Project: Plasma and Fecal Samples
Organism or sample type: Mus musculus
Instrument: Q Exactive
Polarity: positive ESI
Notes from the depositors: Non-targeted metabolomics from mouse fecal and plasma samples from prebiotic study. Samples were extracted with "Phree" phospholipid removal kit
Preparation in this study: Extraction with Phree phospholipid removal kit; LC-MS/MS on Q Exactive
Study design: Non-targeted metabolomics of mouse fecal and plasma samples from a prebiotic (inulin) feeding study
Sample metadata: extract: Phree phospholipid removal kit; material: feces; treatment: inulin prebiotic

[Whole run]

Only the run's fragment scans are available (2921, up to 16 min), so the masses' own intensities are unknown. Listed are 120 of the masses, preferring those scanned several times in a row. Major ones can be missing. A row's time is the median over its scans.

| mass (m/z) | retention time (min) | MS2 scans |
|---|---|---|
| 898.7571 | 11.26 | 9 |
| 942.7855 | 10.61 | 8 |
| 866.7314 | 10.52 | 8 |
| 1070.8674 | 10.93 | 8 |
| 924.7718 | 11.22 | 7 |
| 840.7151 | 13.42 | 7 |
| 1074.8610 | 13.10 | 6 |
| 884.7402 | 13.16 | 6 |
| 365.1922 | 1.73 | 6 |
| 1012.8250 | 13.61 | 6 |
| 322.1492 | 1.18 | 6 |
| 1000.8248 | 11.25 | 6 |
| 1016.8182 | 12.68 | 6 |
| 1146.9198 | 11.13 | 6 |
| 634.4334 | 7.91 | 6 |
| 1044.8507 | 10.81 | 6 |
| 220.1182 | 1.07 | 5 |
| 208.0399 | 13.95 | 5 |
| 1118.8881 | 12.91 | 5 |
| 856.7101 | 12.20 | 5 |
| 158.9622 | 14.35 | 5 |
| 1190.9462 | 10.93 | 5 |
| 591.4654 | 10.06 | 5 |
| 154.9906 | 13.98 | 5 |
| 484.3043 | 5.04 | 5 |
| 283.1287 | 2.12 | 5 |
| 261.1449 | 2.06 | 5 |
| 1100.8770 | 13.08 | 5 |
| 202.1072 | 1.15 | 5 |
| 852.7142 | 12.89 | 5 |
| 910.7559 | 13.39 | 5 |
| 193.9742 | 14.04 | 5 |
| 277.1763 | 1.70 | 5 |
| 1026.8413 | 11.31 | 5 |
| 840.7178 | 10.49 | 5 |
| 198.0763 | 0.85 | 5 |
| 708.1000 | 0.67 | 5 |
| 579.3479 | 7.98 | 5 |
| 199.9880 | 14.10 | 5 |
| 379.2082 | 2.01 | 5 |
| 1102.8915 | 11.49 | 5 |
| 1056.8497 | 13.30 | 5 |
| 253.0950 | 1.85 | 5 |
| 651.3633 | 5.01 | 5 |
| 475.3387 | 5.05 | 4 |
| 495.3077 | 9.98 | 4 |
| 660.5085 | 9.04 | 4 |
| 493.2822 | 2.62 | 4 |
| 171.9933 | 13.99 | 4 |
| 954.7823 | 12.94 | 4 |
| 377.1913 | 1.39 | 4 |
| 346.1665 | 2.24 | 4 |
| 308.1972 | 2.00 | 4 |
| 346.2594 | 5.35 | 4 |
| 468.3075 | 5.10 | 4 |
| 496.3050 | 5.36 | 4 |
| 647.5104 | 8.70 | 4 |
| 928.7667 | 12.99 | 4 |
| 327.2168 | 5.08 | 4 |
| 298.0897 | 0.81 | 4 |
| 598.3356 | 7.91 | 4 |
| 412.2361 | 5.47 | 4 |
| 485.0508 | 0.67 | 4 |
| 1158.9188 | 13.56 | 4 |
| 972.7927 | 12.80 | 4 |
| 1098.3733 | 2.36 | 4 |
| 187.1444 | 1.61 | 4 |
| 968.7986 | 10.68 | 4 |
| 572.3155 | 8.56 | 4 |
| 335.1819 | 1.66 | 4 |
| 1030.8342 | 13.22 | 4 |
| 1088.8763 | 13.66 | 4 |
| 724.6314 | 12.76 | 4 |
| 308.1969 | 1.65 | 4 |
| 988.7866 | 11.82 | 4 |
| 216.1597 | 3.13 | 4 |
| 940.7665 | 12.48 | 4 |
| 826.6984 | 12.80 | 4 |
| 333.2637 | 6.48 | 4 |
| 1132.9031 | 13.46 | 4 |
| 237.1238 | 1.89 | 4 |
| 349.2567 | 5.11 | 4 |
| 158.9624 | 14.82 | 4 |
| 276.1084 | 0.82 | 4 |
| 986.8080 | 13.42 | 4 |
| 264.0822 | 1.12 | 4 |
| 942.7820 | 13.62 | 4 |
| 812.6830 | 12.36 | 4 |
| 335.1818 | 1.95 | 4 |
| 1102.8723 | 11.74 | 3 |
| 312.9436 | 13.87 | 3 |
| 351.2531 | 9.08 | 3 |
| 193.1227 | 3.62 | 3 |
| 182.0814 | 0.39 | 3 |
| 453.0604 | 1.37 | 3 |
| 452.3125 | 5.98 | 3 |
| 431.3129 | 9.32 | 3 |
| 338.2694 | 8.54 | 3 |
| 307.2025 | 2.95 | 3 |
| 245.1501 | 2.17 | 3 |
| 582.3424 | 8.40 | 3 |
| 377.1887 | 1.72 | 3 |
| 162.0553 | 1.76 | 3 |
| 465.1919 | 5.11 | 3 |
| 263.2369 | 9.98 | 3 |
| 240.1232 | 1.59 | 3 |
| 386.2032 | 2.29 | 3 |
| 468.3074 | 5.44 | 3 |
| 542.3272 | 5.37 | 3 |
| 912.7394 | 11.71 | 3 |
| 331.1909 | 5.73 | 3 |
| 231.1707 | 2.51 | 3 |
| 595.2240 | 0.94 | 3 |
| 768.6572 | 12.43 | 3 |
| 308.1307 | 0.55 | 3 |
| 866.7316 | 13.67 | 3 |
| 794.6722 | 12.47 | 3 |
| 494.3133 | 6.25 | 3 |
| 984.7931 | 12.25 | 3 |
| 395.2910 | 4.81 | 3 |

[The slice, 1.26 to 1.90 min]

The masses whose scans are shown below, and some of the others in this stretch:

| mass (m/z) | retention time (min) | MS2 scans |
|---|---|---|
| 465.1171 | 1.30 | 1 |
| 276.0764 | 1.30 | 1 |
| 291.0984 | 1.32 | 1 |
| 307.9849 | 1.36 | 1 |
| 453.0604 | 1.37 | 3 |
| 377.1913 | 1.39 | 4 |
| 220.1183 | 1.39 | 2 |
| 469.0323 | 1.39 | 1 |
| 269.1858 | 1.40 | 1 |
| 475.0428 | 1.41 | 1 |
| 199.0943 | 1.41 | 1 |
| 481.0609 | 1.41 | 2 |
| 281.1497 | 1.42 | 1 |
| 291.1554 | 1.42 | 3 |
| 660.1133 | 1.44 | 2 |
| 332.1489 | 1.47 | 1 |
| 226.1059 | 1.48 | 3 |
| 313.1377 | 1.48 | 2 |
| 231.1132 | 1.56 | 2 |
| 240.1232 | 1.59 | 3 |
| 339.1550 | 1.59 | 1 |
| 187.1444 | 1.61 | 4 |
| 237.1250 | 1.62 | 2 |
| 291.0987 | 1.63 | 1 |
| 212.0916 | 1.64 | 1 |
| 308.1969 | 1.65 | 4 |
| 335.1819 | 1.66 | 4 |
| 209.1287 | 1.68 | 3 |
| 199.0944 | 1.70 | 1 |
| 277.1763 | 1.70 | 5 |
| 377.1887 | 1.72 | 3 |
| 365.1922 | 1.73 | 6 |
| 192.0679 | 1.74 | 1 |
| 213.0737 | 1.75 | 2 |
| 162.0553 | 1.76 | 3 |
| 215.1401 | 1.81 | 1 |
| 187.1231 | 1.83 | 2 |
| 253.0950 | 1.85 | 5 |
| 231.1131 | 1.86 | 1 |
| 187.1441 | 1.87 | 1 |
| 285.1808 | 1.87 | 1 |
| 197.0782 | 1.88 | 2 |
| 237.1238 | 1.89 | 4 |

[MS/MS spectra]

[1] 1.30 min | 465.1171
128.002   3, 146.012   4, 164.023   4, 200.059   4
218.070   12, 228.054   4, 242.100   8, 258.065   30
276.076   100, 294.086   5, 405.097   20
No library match. Ranked ion formulas (unconfirmed): C20H22ClN4O7+ 0.11. Neutral losses: C2H4O2 to 405.097.

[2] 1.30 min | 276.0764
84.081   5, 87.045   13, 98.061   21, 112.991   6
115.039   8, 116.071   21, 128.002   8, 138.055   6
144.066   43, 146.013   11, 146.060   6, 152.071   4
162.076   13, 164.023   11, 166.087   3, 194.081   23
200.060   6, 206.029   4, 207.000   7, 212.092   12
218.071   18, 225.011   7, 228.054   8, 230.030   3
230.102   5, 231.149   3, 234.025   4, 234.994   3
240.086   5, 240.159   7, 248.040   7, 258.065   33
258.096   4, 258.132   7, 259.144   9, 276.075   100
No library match. No formula scored well. Small ions: 144.066 C6H10NO3+, 116.071 C5H10NO2+, 115.039 C5H7O3+, 98.061 C5H8NO+, 87.045 C4H7O2+, 84.081 C5H10N+.

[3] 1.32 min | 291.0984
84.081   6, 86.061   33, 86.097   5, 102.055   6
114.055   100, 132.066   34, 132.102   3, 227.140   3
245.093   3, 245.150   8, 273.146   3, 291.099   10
Tentative composition C14H15N2O5+. The call may need more than this one scan.
Assigned peaks: 84.081 C5H10N+; 86.061 C4H8NO+; 102.055 C4H8NO2+; 114.055 C5H8NO2+; 132.066 C5H10NO3+; 291.099 C14H15N2O5+ precursor

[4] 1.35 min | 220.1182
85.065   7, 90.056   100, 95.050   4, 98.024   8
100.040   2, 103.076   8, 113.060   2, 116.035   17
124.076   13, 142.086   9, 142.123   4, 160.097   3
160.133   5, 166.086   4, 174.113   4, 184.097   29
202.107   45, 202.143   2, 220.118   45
Level 2: pantothenic acid | C9H17NO5 | [M+H]+ | CC(C)(CO)C(O)C(=O)NCCC(=O)O. Belongs to Organooxygen compounds.
Assigned peaks: 85.065 C5H9O+; 90.056 C3H8NO2+; 95.050 C6H7O+; 98.024 C4H4NO2+; 100.040 C4H6NO2+; 103.076 C5H11O2+; 113.060 C6H9O2+; 116.035 C4H6NO3+; 124.076 C7H10NO+; 142.086 C7H12NO2+ (loss of C2H6O3); 160.097 C7H14NO3+ (loss of C2H4O2); 166.086 C9H12NO2+ (loss of 3 H2O); 174.113 C8H16NO3+ (loss of CH2O2); 184.097 C9H14NO3+ (loss of 2 H2O); 202.107 C9H16NO4+ (loss of H2O); 220.118 C9H18NO5+ precursor

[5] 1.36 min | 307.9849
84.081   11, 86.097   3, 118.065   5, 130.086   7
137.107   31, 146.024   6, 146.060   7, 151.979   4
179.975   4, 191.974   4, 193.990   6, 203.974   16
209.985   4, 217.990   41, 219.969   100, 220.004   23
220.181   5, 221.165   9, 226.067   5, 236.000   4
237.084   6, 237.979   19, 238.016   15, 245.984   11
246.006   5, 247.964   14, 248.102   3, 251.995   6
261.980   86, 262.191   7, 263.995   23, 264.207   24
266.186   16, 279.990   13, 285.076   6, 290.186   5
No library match. No formula scored well. Neutral losses: CO to 279.990, CO2 to 263.995, CH2O2 to 261.980, C2H4O2 to 247.964. Small ions: 84.081 C5H10N+.

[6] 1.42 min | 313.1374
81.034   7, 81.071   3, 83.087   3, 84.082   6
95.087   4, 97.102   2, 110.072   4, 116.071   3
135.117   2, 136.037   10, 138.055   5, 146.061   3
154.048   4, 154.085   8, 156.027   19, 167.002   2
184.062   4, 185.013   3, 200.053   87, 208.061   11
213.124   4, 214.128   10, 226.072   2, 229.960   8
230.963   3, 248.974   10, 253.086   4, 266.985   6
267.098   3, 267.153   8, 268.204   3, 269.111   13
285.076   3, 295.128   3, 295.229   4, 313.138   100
Likely formula C12H22N2O6 ([M+Na]+, ion C12H22N2NaO6+). This scan alone may not settle the call.
Assigned peaks: 81.034 C5H5O+; 84.082 C5H10N+; 95.087 C7H11+; 136.037 C5H7NNaO2+; 138.055 C7H8NO2+; 154.048 C5H9NNaO3+; 154.085 C6H13NNaO2+; 156.027 C4H7NNaO4+; 184.062 C8H10NO4+; 200.053 C6H11NNaO5+; 208.061 C10H10NO4+; 213.124 C10H17N2O3+; 269.111 C10H18N2NaO5+ (loss of C2H4O); 313.138 C12H22N2NaO6+ precursor

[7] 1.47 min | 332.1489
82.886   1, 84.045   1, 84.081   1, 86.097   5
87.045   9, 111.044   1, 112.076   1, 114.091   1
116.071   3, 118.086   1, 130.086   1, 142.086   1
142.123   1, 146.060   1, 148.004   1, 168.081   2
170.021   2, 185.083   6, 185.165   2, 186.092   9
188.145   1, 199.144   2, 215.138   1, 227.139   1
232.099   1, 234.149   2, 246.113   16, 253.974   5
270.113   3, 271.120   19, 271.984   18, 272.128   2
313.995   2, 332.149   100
Tentative composition C18H22NO5+.
Assigned peaks: 84.081 C5H10N+; 86.097 C5H12N+; 87.045 C4H7O2+; 111.044 C6H7O2+; 114.091 C6H12NO+; 116.071 C5H10NO2+; 142.123 C8H16NO+; 146.060 C9H8NO+; 168.081 C12H10N+; 170.021 C7H6O5+•; 185.083 C12H11NO+•; 186.092 C12H12NO+; 188.145 C13H18N+; 234.149 C14H20NO2+ (loss of C4H2O3); 246.113 C14H16NO3+ (loss of C4H6O2); 270.113 C16H16NO3+ (loss of C2H6O2); 271.120 C16H17NO3+•; 272.128 C16H18NO3+ (loss of C2H4O2); 332.149 C18H22NO5+ precursor

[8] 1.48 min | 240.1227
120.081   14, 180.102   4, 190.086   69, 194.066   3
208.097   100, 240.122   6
Likely formula C12H17NO4 ([M+H]+, ion C12H18NO4+).
Assigned peaks: 120.081 C8H10N+; 180.102 C10H14NO2+ (loss of C2H4O2); 190.086 C11H12NO2+; 208.097 C11H14NO3+ (loss of CH4O); 240.122 C12H18NO4+ precursor

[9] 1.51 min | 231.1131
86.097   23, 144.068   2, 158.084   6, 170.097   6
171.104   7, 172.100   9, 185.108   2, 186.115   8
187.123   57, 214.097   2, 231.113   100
Ion formula C13H15N2O2+; adduct and structure open.
Assigned peaks: 158.084 C10H10N2+•; 170.097 C12H12N+ (loss of CH3NO2); 171.104 C12H13N+•; 172.100 C11H12N2+•; 186.115 C12H14N2+•; 187.123 C12H15N2+ (loss of CO2); 231.113 C13H15N2O2+ precursor

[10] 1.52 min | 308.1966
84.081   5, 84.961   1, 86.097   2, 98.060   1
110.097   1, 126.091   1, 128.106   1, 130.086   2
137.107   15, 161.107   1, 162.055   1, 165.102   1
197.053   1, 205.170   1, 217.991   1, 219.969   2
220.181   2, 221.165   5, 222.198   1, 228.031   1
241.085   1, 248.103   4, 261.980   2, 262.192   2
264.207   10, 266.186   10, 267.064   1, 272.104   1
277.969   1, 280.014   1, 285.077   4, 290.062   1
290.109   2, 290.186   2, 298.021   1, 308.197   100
Likely formula C16H25N3O3 ([M+H]+, ion C16H26N3O3+). Likely class: Carboxylic acids and derivatives.
Possible structures for C16H25N3O3 [M+H]+ (probability): CC(=O)NC(CCCCNCCCc1cccnc1)C(=O)O (in silico) (15%); CC(=O)NC(CCCCN=c1cc(C)n(C)c(C)c1)C(=O)O (in silico) (3%); something else (82%)
Assigned peaks: 84.081 C5H10N+; 86.097 C5H12N+; 98.060 C5H8NO+; 110.097 C7H12N+; 126.091 C7H12NO+; 130.086 C6H12NO2+; 137.107 C8H13N2+; 161.107 C10H13N2+; 162.055 C9H8NO2+; 165.102 C9H13N2O+; 205.170 C13H21N2+; 220.181 C13H22N3+ (loss of C3H4O3); 221.165 C13H21N2O+ (loss of C3H5NO2); 262.192 C15H24N3O+ (loss of CH2O2); 264.207 C15H26N3O+ (loss of CO2); 266.186 C14H24N3O2+ (loss of C2H2O); 290.186 C16H24N3O2+ (loss of H2O); 308.197 C16H26N3O3+ precursor

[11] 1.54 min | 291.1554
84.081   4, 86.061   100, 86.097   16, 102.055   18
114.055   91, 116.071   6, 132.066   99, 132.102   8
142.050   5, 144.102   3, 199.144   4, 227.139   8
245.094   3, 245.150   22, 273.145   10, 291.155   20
Comes out with scan 6, and together they fit one molecule, C12H22N2O6, as [M+Na]+ there and [M+H]+ here. The ion is then C12H23N2O6+.
Possible structures for C12H22N2O6 [M+H]+ (probability): CCC(C)C(NC(=O)CNC(C(=O)O)C(C)O)C(=O)O (in silico) (7%); CC(C)CC(NC(=O)CNC(C(=O)O)C(C)O)C(=O)O (in silico) (6%); something else (87%)
Assigned peaks: 84.081 C5H10N+; 86.061 C4H8NO+; 86.097 C5H12N+; 102.055 C4H8NO2+; 114.055 C5H8NO2+; 116.071 C5H10NO2+; 132.066 C5H10NO3+; 132.102 C6H14NO2+; 142.050 C6H8NO3+; 199.144 C10H19N2O2+ (loss of C2H4O4); 227.139 C11H19N2O3+ (loss of CH2O2 + H2O); 245.150 C11H21N2O4+ (loss of CH2O2); 273.145 C12H21N2O5+ (loss of H2O); 291.155 C12H23N2O6+ precursor

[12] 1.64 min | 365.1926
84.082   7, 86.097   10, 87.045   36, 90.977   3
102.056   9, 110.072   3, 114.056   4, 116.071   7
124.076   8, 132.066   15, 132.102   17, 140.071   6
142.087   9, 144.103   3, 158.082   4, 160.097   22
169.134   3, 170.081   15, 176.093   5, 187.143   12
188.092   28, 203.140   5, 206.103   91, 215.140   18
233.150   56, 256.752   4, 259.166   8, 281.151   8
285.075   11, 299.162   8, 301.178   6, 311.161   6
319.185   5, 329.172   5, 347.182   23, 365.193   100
Likely formula C15H28N2O8 ([M+H]+, ion C15H29N2O8+). Likely class: Carboxylic acids and derivatives.
Assigned peaks: 84.082 C5H10N+; 86.097 C5H12N+; 87.045 C4H7O2+; 102.056 C4H8NO2+; 114.056 C5H8NO2+; 116.071 C5H10NO2+; 124.076 C7H10NO+; 132.066 C5H10NO3+; 132.102 C6H14NO2+; 140.071 C7H10NO2+; 142.087 C7H12NO2+; 158.082 C7H12NO3+; 160.097 C7H14NO3+; 170.081 C8H12NO3+; 176.093 C7H14NO4+; 188.092 C8H14NO4+; 203.140 C9H19N2O3+; 206.103 C8H16NO5+; 215.140 C10H19N2O3+; 233.150 C10H21N2O4+; 259.166 C12H23N2O4+; 281.151 C14H21N2O4+; 299.162 C14H23N2O5+; 311.161 C15H23N2O5+ (loss of 3 H2O); 329.172 C15H25N2O6+ (loss of 2 H2O); 347.182 C15H27N2O7+ (loss of H2O); 365.193 C15H29N2O8+ precursor

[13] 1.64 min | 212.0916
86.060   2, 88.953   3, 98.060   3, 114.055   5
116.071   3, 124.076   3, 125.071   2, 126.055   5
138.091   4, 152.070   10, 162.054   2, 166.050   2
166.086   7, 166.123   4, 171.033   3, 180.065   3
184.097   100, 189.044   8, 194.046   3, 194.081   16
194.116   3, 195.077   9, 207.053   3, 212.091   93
Likely formula C10H13NO4 ([M+H]+, ion C10H14NO4+).
Assigned peaks: 114.055 C5H8NO2+ (loss of C5H6O2); 126.055 C6H8NO2+ (loss of C4H6O2); 138.091 C8H12NO+ (loss of C2H2O3); 152.070 C8H10NO2+ (loss of C2H4O2); 166.086 C9H12NO2+ (loss of CH2O2); 184.097 C9H14NO3+ (loss of CO); 194.081 C10H12NO3+ (loss of H2O); 212.091 C10H14NO4+ precursor

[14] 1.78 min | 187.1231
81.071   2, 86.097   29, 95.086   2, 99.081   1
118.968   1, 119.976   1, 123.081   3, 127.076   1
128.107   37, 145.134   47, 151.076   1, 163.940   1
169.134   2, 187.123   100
Tentative composition C12H15N2+. Possibly formed in the source.

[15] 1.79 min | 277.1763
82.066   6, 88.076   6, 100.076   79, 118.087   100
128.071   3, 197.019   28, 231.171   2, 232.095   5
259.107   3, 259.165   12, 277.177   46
Likely formula C12H24N2O5 ([M+H]+, ion C12H25N2O5+). Likely class: Carboxylic acids and derivatives.
Assigned peaks: 82.066 C5H8N+; 88.076 C4H10NO+; 100.076 C5H10NO+; 118.087 C5H12NO2+; 259.165 C12H23N2O4+ (loss of H2O); 277.177 C12H25N2O5+ precursor

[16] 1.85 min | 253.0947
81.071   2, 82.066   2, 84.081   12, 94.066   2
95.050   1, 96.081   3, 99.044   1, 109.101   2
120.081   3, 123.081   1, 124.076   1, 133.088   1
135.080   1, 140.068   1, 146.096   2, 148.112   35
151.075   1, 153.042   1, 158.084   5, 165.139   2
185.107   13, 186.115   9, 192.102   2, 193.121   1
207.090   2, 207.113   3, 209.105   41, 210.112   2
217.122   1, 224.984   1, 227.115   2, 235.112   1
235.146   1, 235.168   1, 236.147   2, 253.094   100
Ion formula C13H14N2NaO2+; adduct and structure open. This ion alone may not settle the call.
Assigned peaks: 81.071 C6H9+; 82.066 C5H8N+; 84.081 C5H10N+; 96.081 C6H10N+; 120.081 C8H10N+; 146.096 C10H12N+; 148.112 C10H14N+; 158.084 C10H10N2+•; 185.107 C12H13N2+ (loss of CHNaO2); 186.115 C12H14N2+•; 209.105 C12H14N2Na+ (loss of CO2); 253.094 C13H14N2NaO2+ precursor

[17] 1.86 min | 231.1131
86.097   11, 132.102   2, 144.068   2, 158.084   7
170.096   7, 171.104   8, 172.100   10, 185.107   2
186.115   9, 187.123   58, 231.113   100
Ion formula C13H15N2O2+; adduct and structure open.
Assigned peaks: 158.084 C10H10N2+•; 170.096 C12H12N+ (loss of CH3NO2); 171.104 C12H13N+•; 172.100 C11H12N2+•; 186.115 C12H14N2+•; 187.123 C12H15N2+ (loss of CO2); 231.113 C13H15N2O2+ precursor

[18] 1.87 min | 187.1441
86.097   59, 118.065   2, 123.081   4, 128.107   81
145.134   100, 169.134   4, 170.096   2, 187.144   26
Ion formula C9H19N2O2+; adduct and structure open. Likely class: Carboxylic acids and derivatives.
Assigned peaks: 86.097 C5H12N+; 128.107 C7H14NO+ (loss of C2H5NO); 145.134 C7H17N2O+ (loss of C2H2O); 187.144 C9H19N2O2+ precursor

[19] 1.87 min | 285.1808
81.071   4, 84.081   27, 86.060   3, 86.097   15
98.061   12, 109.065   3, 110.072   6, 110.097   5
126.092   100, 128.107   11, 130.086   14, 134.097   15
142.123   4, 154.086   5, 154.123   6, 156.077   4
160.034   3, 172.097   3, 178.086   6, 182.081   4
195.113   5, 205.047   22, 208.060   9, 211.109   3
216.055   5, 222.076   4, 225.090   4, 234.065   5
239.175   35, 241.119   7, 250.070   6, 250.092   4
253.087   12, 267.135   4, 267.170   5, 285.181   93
Tentative composition C14H25N2O4+. This ion alone may not settle the call.
Assigned peaks: 84.081 C5H10N+; 86.097 C5H12N+; 98.061 C5H8NO+; 110.097 C7H12N+; 126.092 C7H12NO+; 128.107 C7H14NO+; 130.086 C6H12NO2+; 134.097 C9H12N+; 142.123 C8H16NO+; 154.086 C8H12NO2+; 154.123 C9H16NO+; 195.113 C10H15N2O2+ (loss of C4H10O2); 239.175 C13H23N2O2+ (loss of CH2O2); 241.119 C11H17N2O4+ (loss of C3H8); 267.170 C14H23N2O3+ (loss of H2O); 285.181 C14H25N2O4+ precursor

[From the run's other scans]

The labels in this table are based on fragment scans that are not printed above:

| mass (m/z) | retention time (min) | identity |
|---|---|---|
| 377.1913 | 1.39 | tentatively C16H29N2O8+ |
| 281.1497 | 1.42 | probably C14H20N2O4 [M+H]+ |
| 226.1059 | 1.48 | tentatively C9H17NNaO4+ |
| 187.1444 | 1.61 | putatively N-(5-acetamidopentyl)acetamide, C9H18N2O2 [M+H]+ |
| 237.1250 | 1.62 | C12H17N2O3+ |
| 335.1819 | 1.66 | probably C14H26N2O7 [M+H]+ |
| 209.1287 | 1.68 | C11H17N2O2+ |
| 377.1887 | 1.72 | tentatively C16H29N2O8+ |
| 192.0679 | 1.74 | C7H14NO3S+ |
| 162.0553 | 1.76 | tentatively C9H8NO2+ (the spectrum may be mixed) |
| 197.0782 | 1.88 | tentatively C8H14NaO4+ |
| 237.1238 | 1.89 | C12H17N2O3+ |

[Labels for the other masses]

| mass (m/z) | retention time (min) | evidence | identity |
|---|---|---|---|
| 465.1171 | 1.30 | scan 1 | unassigned |
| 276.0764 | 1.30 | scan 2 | unassigned |
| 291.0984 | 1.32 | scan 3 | tentatively C14H15N2O5+ |
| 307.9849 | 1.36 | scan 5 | unassigned |
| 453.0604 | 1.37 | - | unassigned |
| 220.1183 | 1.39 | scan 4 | putatively pantothenic acid, C9H17NO5 [M+H]+ |
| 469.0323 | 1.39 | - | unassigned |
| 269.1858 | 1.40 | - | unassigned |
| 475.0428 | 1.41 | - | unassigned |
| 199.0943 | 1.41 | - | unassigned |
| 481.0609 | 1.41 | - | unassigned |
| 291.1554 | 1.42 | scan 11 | probably C12H22N2O6 [M+H]+ |
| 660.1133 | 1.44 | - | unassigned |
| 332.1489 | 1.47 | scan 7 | tentatively C18H22NO5+ |
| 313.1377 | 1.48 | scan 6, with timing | probably [M+Na]+ of the molecule that gives 291.1554 (C12H22N2O6) |
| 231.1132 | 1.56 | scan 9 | C13H15N2O2+ |
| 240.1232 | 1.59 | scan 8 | probably C12H17NO4 [M+H]+ |
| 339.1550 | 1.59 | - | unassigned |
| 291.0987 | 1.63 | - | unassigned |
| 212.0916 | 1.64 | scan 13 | probably C10H13NO4 [M+H]+ |
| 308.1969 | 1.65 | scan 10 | probably C16H25N3O3 [M+H]+ |
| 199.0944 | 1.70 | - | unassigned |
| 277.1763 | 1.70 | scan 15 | probably C12H24N2O5 [M+H]+ |
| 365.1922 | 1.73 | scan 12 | probably C15H28N2O8 [M+H]+ |
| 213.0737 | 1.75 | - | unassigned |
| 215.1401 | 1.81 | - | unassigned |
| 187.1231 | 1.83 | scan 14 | tentatively C12H15N2+ |
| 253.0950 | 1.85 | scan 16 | probably C13H14N2NaO2+ |
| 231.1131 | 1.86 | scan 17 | C13H15N2O2+ |
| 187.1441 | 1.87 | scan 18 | C9H19N2O2+ |
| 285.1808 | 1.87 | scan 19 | tentatively C14H25N2O4+ |

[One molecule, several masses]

- At 1.42 min, 2 masses probably come from one molecule, C12H22N2O6: 291.1554 [M+H]+ and 313.1377 [M+Na]+.